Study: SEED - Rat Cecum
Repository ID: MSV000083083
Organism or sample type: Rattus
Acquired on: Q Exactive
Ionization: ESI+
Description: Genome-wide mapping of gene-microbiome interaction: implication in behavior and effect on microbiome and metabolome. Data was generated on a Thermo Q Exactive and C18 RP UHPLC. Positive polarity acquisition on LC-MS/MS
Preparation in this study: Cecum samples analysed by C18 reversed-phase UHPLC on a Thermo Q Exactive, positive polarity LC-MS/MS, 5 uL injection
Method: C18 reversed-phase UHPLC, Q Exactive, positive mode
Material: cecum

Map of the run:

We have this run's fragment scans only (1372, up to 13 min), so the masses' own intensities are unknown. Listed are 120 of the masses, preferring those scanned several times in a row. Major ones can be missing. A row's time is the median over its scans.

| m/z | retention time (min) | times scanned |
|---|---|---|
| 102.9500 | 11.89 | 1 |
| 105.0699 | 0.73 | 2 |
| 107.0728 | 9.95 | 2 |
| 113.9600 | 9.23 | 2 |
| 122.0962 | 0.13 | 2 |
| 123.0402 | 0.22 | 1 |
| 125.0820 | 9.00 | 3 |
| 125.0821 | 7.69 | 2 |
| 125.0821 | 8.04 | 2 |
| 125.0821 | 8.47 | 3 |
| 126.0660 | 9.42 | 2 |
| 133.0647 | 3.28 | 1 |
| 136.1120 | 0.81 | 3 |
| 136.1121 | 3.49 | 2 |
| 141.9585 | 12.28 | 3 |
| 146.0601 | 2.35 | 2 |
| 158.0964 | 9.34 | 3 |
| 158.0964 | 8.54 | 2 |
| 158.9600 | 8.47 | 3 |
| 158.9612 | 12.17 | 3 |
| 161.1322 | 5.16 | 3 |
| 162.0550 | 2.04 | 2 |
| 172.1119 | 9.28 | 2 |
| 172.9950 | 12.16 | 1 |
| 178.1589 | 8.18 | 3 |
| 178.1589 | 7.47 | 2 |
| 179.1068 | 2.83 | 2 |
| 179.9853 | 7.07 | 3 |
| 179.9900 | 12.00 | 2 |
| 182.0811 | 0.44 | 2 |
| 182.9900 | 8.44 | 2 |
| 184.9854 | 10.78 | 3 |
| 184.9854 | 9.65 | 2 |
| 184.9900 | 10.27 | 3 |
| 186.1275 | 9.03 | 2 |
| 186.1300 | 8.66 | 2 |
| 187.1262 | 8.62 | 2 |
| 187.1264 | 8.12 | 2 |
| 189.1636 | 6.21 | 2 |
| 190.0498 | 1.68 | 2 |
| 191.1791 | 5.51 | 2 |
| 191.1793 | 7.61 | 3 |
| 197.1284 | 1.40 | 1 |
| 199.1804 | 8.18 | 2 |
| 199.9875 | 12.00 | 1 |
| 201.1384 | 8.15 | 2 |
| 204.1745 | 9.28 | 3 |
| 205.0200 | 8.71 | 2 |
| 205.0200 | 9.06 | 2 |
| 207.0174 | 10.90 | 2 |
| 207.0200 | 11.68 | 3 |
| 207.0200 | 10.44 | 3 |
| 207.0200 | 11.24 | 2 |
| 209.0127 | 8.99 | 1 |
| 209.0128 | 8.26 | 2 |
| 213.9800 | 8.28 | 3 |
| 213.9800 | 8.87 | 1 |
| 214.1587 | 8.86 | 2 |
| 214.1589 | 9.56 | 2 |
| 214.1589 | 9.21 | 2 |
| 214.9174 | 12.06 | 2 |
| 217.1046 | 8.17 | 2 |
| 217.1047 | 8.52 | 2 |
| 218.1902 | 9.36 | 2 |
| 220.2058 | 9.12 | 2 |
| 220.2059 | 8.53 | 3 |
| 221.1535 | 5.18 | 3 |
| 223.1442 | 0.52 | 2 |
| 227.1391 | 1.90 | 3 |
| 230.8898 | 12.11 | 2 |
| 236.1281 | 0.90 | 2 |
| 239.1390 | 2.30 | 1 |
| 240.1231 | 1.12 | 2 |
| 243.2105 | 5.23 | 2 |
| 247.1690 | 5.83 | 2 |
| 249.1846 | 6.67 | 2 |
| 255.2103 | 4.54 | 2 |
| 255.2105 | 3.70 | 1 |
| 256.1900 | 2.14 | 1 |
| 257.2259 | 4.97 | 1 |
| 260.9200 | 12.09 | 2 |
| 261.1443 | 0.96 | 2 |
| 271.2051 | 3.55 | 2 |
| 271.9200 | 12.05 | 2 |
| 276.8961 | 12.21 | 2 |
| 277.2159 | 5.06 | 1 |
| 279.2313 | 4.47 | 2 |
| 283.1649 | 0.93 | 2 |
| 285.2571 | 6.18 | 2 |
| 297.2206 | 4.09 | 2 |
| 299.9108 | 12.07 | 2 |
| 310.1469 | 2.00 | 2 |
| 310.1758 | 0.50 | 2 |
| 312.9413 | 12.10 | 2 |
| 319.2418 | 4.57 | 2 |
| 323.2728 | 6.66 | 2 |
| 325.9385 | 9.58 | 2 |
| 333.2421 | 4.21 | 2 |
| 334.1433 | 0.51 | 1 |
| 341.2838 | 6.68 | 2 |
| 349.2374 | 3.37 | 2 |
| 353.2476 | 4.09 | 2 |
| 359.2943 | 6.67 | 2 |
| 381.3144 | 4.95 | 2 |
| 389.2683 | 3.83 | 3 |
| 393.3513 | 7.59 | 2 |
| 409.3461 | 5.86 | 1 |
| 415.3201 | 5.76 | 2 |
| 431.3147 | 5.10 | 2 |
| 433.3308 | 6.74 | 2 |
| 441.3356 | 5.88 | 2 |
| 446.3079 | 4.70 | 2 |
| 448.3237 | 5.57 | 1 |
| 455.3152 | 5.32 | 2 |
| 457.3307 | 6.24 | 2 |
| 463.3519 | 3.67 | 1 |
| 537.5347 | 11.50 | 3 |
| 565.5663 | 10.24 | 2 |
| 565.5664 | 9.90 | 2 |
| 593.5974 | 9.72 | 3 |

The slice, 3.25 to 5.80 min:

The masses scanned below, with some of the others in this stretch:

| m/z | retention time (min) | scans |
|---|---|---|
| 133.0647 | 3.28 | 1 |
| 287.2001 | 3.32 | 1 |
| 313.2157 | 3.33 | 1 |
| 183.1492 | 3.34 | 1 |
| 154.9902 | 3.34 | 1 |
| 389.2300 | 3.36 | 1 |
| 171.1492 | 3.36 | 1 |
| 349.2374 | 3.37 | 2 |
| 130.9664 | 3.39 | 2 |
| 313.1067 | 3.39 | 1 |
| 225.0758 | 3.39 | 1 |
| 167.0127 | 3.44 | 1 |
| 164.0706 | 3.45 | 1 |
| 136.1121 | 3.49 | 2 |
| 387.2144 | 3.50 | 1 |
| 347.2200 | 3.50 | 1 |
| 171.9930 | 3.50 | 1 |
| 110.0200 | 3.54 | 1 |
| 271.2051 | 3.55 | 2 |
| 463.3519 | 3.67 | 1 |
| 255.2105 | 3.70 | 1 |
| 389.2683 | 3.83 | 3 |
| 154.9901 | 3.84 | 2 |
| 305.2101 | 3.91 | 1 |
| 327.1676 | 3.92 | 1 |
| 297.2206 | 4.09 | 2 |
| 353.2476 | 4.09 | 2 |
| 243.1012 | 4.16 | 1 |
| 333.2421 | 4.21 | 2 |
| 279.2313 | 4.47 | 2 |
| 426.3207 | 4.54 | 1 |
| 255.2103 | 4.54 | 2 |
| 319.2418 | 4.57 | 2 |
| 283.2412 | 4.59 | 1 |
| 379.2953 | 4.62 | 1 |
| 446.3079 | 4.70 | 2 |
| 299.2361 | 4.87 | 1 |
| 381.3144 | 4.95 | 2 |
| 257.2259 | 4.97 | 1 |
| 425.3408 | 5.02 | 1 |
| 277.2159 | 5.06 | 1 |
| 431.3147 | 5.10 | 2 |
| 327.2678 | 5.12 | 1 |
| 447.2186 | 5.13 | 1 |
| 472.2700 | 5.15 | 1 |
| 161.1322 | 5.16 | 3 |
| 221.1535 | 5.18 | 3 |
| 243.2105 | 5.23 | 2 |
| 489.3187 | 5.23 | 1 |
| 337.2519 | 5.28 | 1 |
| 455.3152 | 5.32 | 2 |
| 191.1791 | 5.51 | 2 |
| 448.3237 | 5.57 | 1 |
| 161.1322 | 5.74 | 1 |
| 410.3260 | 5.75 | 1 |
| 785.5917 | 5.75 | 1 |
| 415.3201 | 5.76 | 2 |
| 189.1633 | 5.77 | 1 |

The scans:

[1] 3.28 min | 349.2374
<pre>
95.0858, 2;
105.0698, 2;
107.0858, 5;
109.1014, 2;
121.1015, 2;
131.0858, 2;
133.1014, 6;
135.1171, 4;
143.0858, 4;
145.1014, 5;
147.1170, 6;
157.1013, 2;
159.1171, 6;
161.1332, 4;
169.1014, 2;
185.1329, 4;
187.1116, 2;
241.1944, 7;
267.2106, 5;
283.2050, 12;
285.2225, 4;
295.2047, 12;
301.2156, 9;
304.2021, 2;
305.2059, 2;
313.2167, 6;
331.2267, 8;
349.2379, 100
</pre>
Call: Tentatively Alfadolone, CC12CC(=O)C3C(CCC4CC(O)CCC43C)C1CCC2C(=O)CO (C21H32O4, [M+H]+). (p = 0.61). Class: Steroids and steroid derivatives.
Possible structures for C21H32O4 [M+H]+ (probability): Alfadolone, CC12CC(=O)C3C(CCC4CC(O)CCC43C)C1CCC2C(=O)CO (0.61); CC(=O)C1(O)CCC2C3CCC4CC(O)CCC4(C)C3C(=O)CC21C (0.07); CC12CCCCC1CCC1C2C2CC3(C(O)O2)C(C(=O)CO)CCC13 (0.05); CC12CCC(O)CC1CCC1C2C(=O)CC2(C)C1CCC(=O)C2(C)O (0.04); not listed (0.23)
Peak formulas, by exact mass: 95.0858 C7H11+; 105.0698 C8H9+; 107.0858 C8H11+; 109.1014 C8H13+; 121.1015 C9H13+; 131.0858 C10H11+; 133.1014 C10H13+; 135.1171 C10H15+; 143.0858 C11H11+; 145.1014 C11H13+; 147.1170 C11H15+; 157.1013 C12H13+; 159.1171 C12H15+; 161.1332 C12H17+; 169.1014 C13H13+; 185.1329 C14H17+; 187.1116 C13H15O+; 241.1944 C18H25+; 267.2106 C20H27+; 283.2050 C20H27O+; 295.2047 C21H27O+ (loss of 3 H2O); 301.2156 C20H29O2+ (loss of CH4O2); 304.2021 C19H28O3+•; 313.2167 C21H29O2+ (loss of 2 H2O); 331.2267 C21H31O3+ (loss of H2O); 349.2379 C21H33O4+ precursor

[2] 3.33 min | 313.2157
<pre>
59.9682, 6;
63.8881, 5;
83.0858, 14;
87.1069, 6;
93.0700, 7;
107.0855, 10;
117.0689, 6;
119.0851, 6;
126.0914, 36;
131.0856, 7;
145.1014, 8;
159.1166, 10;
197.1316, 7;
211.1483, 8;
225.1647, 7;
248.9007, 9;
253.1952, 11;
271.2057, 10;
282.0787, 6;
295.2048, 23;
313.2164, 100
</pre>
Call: Appears at about the same time as scan 1, and together they fit one molecule, C21H32O4, as [M+H]+ there and [M+H-2H2O]+ here. That would make the ion C21H29O2+.
Possible structures (probability): Bezisterim, C#CC1(O)CCC2C3C(O)C=C4CC(O)CCC4(C)C3CCC21C as [M+H-H2O]+ (0.22); C=CC1C(=O)C=C2C3CCC4CC(=O)CCC4(C)C3CCC21C as [M+H]+ (0.05); CC12CCC3C(CCC4CC(=O)CCC43C)C1C=CC2=CC=O as [M+H]+ (0.05); not listed (0.68)
Peak formulas, by exact mass: 83.0858 C6H11+; 93.0700 C7H9+; 107.0855 C8H11+; 117.0689 C9H9+; 119.0851 C9H11+; 131.0856 C10H11+; 145.1014 C11H13+; 159.1166 C12H15+; 197.1316 C15H17+; 211.1483 C16H19+; 253.1952 C19H25+ (loss of C2H4O2); 271.2057 C19H27O+ (loss of C2H2O); 295.2048 C21H27O+ (loss of H2O); 313.2164 C21H29O2+ precursor

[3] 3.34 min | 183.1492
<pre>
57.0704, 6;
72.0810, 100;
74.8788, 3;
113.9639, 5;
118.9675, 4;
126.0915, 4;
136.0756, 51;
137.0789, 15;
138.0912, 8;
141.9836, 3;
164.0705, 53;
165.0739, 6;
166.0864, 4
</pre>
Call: The ion is C10H19N2O+. Much of the strong signal is not assigned to this ion.

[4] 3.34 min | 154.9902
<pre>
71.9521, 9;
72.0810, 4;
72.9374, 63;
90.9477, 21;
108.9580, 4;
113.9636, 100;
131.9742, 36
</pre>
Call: Reads as inorganic or metal-containing ion. (p = 0.80)

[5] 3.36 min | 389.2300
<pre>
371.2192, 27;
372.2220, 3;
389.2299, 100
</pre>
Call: Tentatively Arbaprostil, CCCCCC(C)(O)C=CC1C(O)CC(=O)C1CC=CCCCC(=O)O (C21H34O5, [M+Na]+). (p = 0.65). Class: Fatty Acyls.
Possible structures for C21H34O5 [M+Na]+ (probability): Arbaprostil, CCCCCC(C)(O)C=CC1C(O)CC(=O)C1CC=CCCCC(=O)O (0.65); Prostaglandin E2 methyl ester, CCCCCC(O)C=CC1C(O)CC(=O)C1CC=CCCCC(=O)OC (0.04); CCCCCC(O)C=CC1C(CCCCCCC(=O)O)=C(C=O)CC1O (0.03); not listed (0.28)
Peak formulas, by exact mass: 371.2192 C21H32NaO4+ (loss of H2O); 389.2299 C21H34NaO5+ precursor

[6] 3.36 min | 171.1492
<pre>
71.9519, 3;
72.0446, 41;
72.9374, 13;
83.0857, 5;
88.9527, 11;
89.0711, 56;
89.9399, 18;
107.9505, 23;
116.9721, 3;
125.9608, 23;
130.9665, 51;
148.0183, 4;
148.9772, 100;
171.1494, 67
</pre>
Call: Ion formula probably C9H19N2O+. Much of the strong signal is not assigned to this ion.

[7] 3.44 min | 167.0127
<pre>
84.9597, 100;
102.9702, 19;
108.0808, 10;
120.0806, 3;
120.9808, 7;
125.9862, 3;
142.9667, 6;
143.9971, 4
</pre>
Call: Reads as calcium adduct ion (CaC5H7N2O2+). (p = 0.86)

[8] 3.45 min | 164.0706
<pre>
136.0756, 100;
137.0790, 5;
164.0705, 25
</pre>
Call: The ion is C9H10NO2+. A better scan would help confirm this. (p = 0.97).
Peak formulas, by exact mass: 136.0756 C8H10NO+ (loss of CO); 164.0705 C9H10NO2+ precursor

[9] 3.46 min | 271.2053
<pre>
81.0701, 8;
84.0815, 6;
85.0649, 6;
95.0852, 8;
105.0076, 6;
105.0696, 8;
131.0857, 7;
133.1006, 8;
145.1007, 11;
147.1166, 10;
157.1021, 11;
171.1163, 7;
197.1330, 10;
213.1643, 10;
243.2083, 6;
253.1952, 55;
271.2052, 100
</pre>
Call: Mass differences fit H2O to 253.1952. Fragments with one fitting formula: 171.1163 C13H15+, 147.1166 C11H15+, 145.1007 C11H13+, 133.1006 C10H13+, 131.0857 C10H11+, 105.0696 C8H9+, 95.0852 C7H11+, 85.0649 C5H9O+, 81.0701 C6H9+.

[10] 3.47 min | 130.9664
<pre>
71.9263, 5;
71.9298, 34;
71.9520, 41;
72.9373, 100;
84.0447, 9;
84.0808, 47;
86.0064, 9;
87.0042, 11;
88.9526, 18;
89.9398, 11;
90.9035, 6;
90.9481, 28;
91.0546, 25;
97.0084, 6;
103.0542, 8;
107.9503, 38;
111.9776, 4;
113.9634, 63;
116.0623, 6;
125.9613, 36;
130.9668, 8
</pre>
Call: Reads as inorganic or metal-containing ion. (p = 0.80)

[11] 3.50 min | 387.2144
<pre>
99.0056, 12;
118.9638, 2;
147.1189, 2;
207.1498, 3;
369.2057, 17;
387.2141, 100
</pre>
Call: The ion is C21H32NaO5+. A better scan would help confirm this.

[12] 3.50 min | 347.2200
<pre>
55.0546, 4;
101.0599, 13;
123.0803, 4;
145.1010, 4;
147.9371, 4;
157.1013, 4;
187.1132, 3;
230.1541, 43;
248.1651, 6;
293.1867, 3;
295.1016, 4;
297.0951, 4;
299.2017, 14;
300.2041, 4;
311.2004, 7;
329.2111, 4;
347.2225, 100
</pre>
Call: Ion formula probably C21H31O4+.

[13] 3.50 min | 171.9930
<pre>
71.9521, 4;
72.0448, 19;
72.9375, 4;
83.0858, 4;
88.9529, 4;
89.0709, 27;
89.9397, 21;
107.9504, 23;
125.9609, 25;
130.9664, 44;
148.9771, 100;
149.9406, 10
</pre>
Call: Reads as inorganic or metal-containing ion. (p = 0.80)

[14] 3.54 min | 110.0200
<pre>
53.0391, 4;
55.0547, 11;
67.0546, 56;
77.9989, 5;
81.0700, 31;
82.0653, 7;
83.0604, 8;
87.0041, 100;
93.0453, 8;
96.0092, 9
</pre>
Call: Reads as inorganic or metal-containing ion. A better scan would help confirm this. (p = 0.90)

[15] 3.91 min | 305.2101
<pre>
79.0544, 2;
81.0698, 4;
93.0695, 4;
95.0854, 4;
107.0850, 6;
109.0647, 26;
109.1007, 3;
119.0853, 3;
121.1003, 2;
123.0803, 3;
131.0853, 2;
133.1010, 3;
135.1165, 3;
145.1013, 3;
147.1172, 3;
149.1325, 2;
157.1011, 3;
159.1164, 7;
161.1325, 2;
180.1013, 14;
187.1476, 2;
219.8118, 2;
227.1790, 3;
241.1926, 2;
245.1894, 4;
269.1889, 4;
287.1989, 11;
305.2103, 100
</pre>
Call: Ion C19H29O3+, likely [M+H]+ of C19H28O3; structure open. (p = 0.81).
Possible structures for C19H28O3 [M+H]+ (probability): CC12CCC(=O)C=C1CCC1C2CCC2(C)C1CCC2(O)O (0.07); CC1=CC(=O)CC2C1(C)CCC1CC(CC(=O)O)CCC12C (0.05); CC12CCC3C(CCC4=CC(=O)CCC43C)C1C(O)(O)CC2 (0.03); not listed (0.85)
Peak formulas, by exact mass: 79.0544 C6H7+; 81.0698 C6H9+; 93.0695 C7H9+; 95.0854 C7H11+; 107.0850 C8H11+; 109.0647 C7H9O+; 109.1007 C8H13+; 119.0853 C9H11+; 121.1003 C9H13+; 123.0803 C8H11O+; 131.0853 C10H11+; 133.1010 C10H13+; 135.1165 C10H15+; 145.1013 C11H13+; 147.1172 C11H15+; 149.1325 C11H17+; 157.1011 C12H13+; 159.1164 C12H15+; 161.1325 C12H17+; 187.1476 C14H19+; 227.1790 C17H23+ (loss of C2H6O3); 245.1894 C17H25O+ (loss of C2H4O2); 269.1889 C19H25O+ (loss of 2 H2O); 305.2103 C19H29O3+ precursor

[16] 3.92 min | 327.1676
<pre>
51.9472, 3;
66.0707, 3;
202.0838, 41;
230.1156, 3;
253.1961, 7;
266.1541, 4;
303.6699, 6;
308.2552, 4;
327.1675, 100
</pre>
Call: Ion formula probably C17H24N2NaO3+. (p = 0.73).
Peak formulas, by exact mass: 202.0838 C10H13NNaO2+; 230.1156 C12H17NNaO2+ (loss of C5H7NO); 327.1675 C17H24N2NaO3+ precursor

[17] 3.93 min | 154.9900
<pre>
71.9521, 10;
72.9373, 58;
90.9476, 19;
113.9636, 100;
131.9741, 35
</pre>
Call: Reads as inorganic or metal-containing ion. (p = 0.80)

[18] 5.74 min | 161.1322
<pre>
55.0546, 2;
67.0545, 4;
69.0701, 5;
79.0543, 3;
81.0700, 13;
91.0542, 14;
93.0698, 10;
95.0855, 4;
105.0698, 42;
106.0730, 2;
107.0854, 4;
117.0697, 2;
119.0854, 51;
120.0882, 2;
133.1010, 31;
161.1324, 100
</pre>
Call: The ion is C12H17+. (p = 0.99).
Peak formulas, by exact mass: 67.0545 C5H7+ (loss of C7H10); 69.0701 C5H9+ (loss of C7H8); 79.0543 C6H7+ (loss of C6H10); 81.0700 C6H9+ (loss of C6H8); 91.0542 C7H7+ (loss of C5H10); 93.0698 C7H9+ (loss of C5H8); 95.0855 C7H11+ (loss of C5H6); 105.0698 C8H9+ (loss of C4H8); 107.0854 C8H11+ (loss of C4H6); 119.0854 C9H11+ (loss of C3H6); 133.1010 C10H13+ (loss of C2H4); 161.1324 C12H17+ precursor

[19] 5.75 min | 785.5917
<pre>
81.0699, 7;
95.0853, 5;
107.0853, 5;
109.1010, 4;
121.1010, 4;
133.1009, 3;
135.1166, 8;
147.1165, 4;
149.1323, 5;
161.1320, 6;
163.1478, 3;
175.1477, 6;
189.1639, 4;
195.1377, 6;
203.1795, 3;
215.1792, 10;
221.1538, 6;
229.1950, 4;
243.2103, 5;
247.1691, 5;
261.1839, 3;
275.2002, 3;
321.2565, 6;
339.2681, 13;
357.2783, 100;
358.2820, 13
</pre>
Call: The ion is C48H81O8+. (p = 1.00).
Peak formulas, by exact mass: 81.0699 C6H9+; 95.0853 C7H11+; 107.0853 C8H11+; 109.1010 C8H13+; 121.1010 C9H13+; 135.1166 C10H15+; 147.1165 C11H15+; 149.1323 C11H17+; 161.1320 C12H17+; 175.1477 C13H19+; 189.1639 C14H21+; 195.1377 C12H19O2+; 215.1792 C16H23+; 221.1538 C14H21O2+; 229.1950 C17H25+; 243.2103 C18H27+; 247.1691 C16H23O2+; 321.2565 C24H33+; 339.2681 C24H35O+; 357.2783 C24H37O2+

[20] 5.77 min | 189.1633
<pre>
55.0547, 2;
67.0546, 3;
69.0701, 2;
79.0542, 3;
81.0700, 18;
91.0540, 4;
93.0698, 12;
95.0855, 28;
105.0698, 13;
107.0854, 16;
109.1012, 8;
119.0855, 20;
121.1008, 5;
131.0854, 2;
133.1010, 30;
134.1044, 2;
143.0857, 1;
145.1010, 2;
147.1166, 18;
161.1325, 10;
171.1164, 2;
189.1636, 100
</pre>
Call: The ion is C14H21+. (p = 1.00).
Peak formulas, by exact mass: 55.0547 C4H7+; 67.0546 C5H7+; 69.0701 C5H9+; 79.0542 C6H7+; 81.0700 C6H9+; 91.0540 C7H7+ (loss of C7H14); 93.0698 C7H9+ (loss of C7H12); 95.0855 C7H11+ (loss of C7H10); 105.0698 C8H9+ (loss of C6H12); 107.0854 C8H11+ (loss of C6H10); 109.1012 C8H13+ (loss of C6H8); 119.0855 C9H11+ (loss of C5H10); 121.1008 C9H13+ (loss of C5H8); 131.0854 C10H11+ (loss of C4H10); 133.1010 C10H13+ (loss of C4H8); 145.1010 C11H13+ (loss of C3H8); 147.1166 C11H15+ (loss of C3H6); 161.1325 C12H17+ (loss of C2H4); 189.1636 C14H21+ precursor

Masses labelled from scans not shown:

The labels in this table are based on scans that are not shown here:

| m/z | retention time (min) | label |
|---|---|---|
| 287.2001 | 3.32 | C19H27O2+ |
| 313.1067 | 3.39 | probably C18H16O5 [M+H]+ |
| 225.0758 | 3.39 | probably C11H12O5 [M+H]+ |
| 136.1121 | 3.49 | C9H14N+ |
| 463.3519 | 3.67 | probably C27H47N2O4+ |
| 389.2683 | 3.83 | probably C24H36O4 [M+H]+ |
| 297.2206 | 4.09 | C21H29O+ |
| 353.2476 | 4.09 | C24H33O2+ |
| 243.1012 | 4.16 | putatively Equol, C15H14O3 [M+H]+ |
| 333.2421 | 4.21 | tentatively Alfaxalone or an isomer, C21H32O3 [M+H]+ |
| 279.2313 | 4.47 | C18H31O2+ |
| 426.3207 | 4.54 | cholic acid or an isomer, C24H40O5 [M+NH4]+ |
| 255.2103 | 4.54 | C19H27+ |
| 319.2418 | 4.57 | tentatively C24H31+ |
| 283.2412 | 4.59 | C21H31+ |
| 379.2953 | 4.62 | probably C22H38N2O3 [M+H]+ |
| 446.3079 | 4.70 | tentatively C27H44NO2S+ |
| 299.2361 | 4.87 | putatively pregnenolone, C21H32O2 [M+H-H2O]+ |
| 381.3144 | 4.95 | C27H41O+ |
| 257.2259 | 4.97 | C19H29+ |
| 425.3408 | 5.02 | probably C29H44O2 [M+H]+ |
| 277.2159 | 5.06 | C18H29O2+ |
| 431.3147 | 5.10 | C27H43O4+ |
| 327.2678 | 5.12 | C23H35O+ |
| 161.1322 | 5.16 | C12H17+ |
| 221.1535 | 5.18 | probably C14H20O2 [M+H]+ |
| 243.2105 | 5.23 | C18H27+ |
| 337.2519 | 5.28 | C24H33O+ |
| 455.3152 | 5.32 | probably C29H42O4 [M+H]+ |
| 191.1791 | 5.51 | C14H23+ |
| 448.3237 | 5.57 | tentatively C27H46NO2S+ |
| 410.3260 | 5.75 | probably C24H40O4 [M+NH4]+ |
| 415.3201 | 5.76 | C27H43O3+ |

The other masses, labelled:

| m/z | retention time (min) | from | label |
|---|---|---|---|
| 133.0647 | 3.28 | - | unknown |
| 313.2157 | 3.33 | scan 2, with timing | probably [M+H-2H2O]+ of the molecule that gives 349.2374 (tentatively Alfadolone) |
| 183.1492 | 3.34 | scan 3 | probably C10H19N2O+ (the spectrum may be mixed) |
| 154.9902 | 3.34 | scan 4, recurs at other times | probably an inorganic or metal-containing ion (perhaps background, or a peak's tail) |
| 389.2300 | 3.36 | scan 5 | tentatively Arbaprostil, C21H34O5 [M+Na]+ |
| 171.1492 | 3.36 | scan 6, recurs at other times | tentatively C9H19N2O+ (the spectrum may be mixed) (perhaps background, or a peak's tail) |
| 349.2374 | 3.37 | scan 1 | tentatively Alfadolone, C21H32O4 [M+H]+ |
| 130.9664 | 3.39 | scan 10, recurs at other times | probably an inorganic or metal-containing ion (perhaps background, or a peak's tail) |
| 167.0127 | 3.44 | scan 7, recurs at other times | probably a calcium adduct ion (perhaps background, or a peak's tail) |
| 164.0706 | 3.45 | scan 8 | probably C9H10NO2+ |
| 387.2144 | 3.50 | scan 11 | probably C21H32NaO5+ |
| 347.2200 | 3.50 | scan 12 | tentatively C21H31O4+ |
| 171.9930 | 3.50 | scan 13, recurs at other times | probably an inorganic or metal-containing ion (perhaps background, or a peak's tail) |
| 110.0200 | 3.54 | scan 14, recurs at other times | probably an inorganic or metal-containing ion (perhaps background, or a peak's tail) |
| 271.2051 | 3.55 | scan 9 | unknown |
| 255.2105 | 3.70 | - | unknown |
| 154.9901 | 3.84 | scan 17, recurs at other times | probably an inorganic or metal-containing ion (perhaps background, or a peak's tail) |
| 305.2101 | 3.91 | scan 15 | probably C19H28O3 [M+H]+ |
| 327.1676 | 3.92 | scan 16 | tentatively C17H24N2NaO3+ |
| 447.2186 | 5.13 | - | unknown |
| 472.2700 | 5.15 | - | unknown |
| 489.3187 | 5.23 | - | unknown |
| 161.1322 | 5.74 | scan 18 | C12H17+ |
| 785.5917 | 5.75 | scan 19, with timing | probably [2M+H]+ of the molecule that gives 410.3260 (C24H40O4) |
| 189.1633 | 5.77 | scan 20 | C14H21+ |

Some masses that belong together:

- At 3.37 min, 2 masses probably come from one molecule, tentatively Alfadolone (C21H32O4): 349.2374 [M+H]+ and 313.2157 [M+H-2H2O]+.
- At 5.75 min, 2 masses probably come from one molecule, C24H40O4: 410.3260 [M+NH4]+ and 785.5917 [2M+H]+.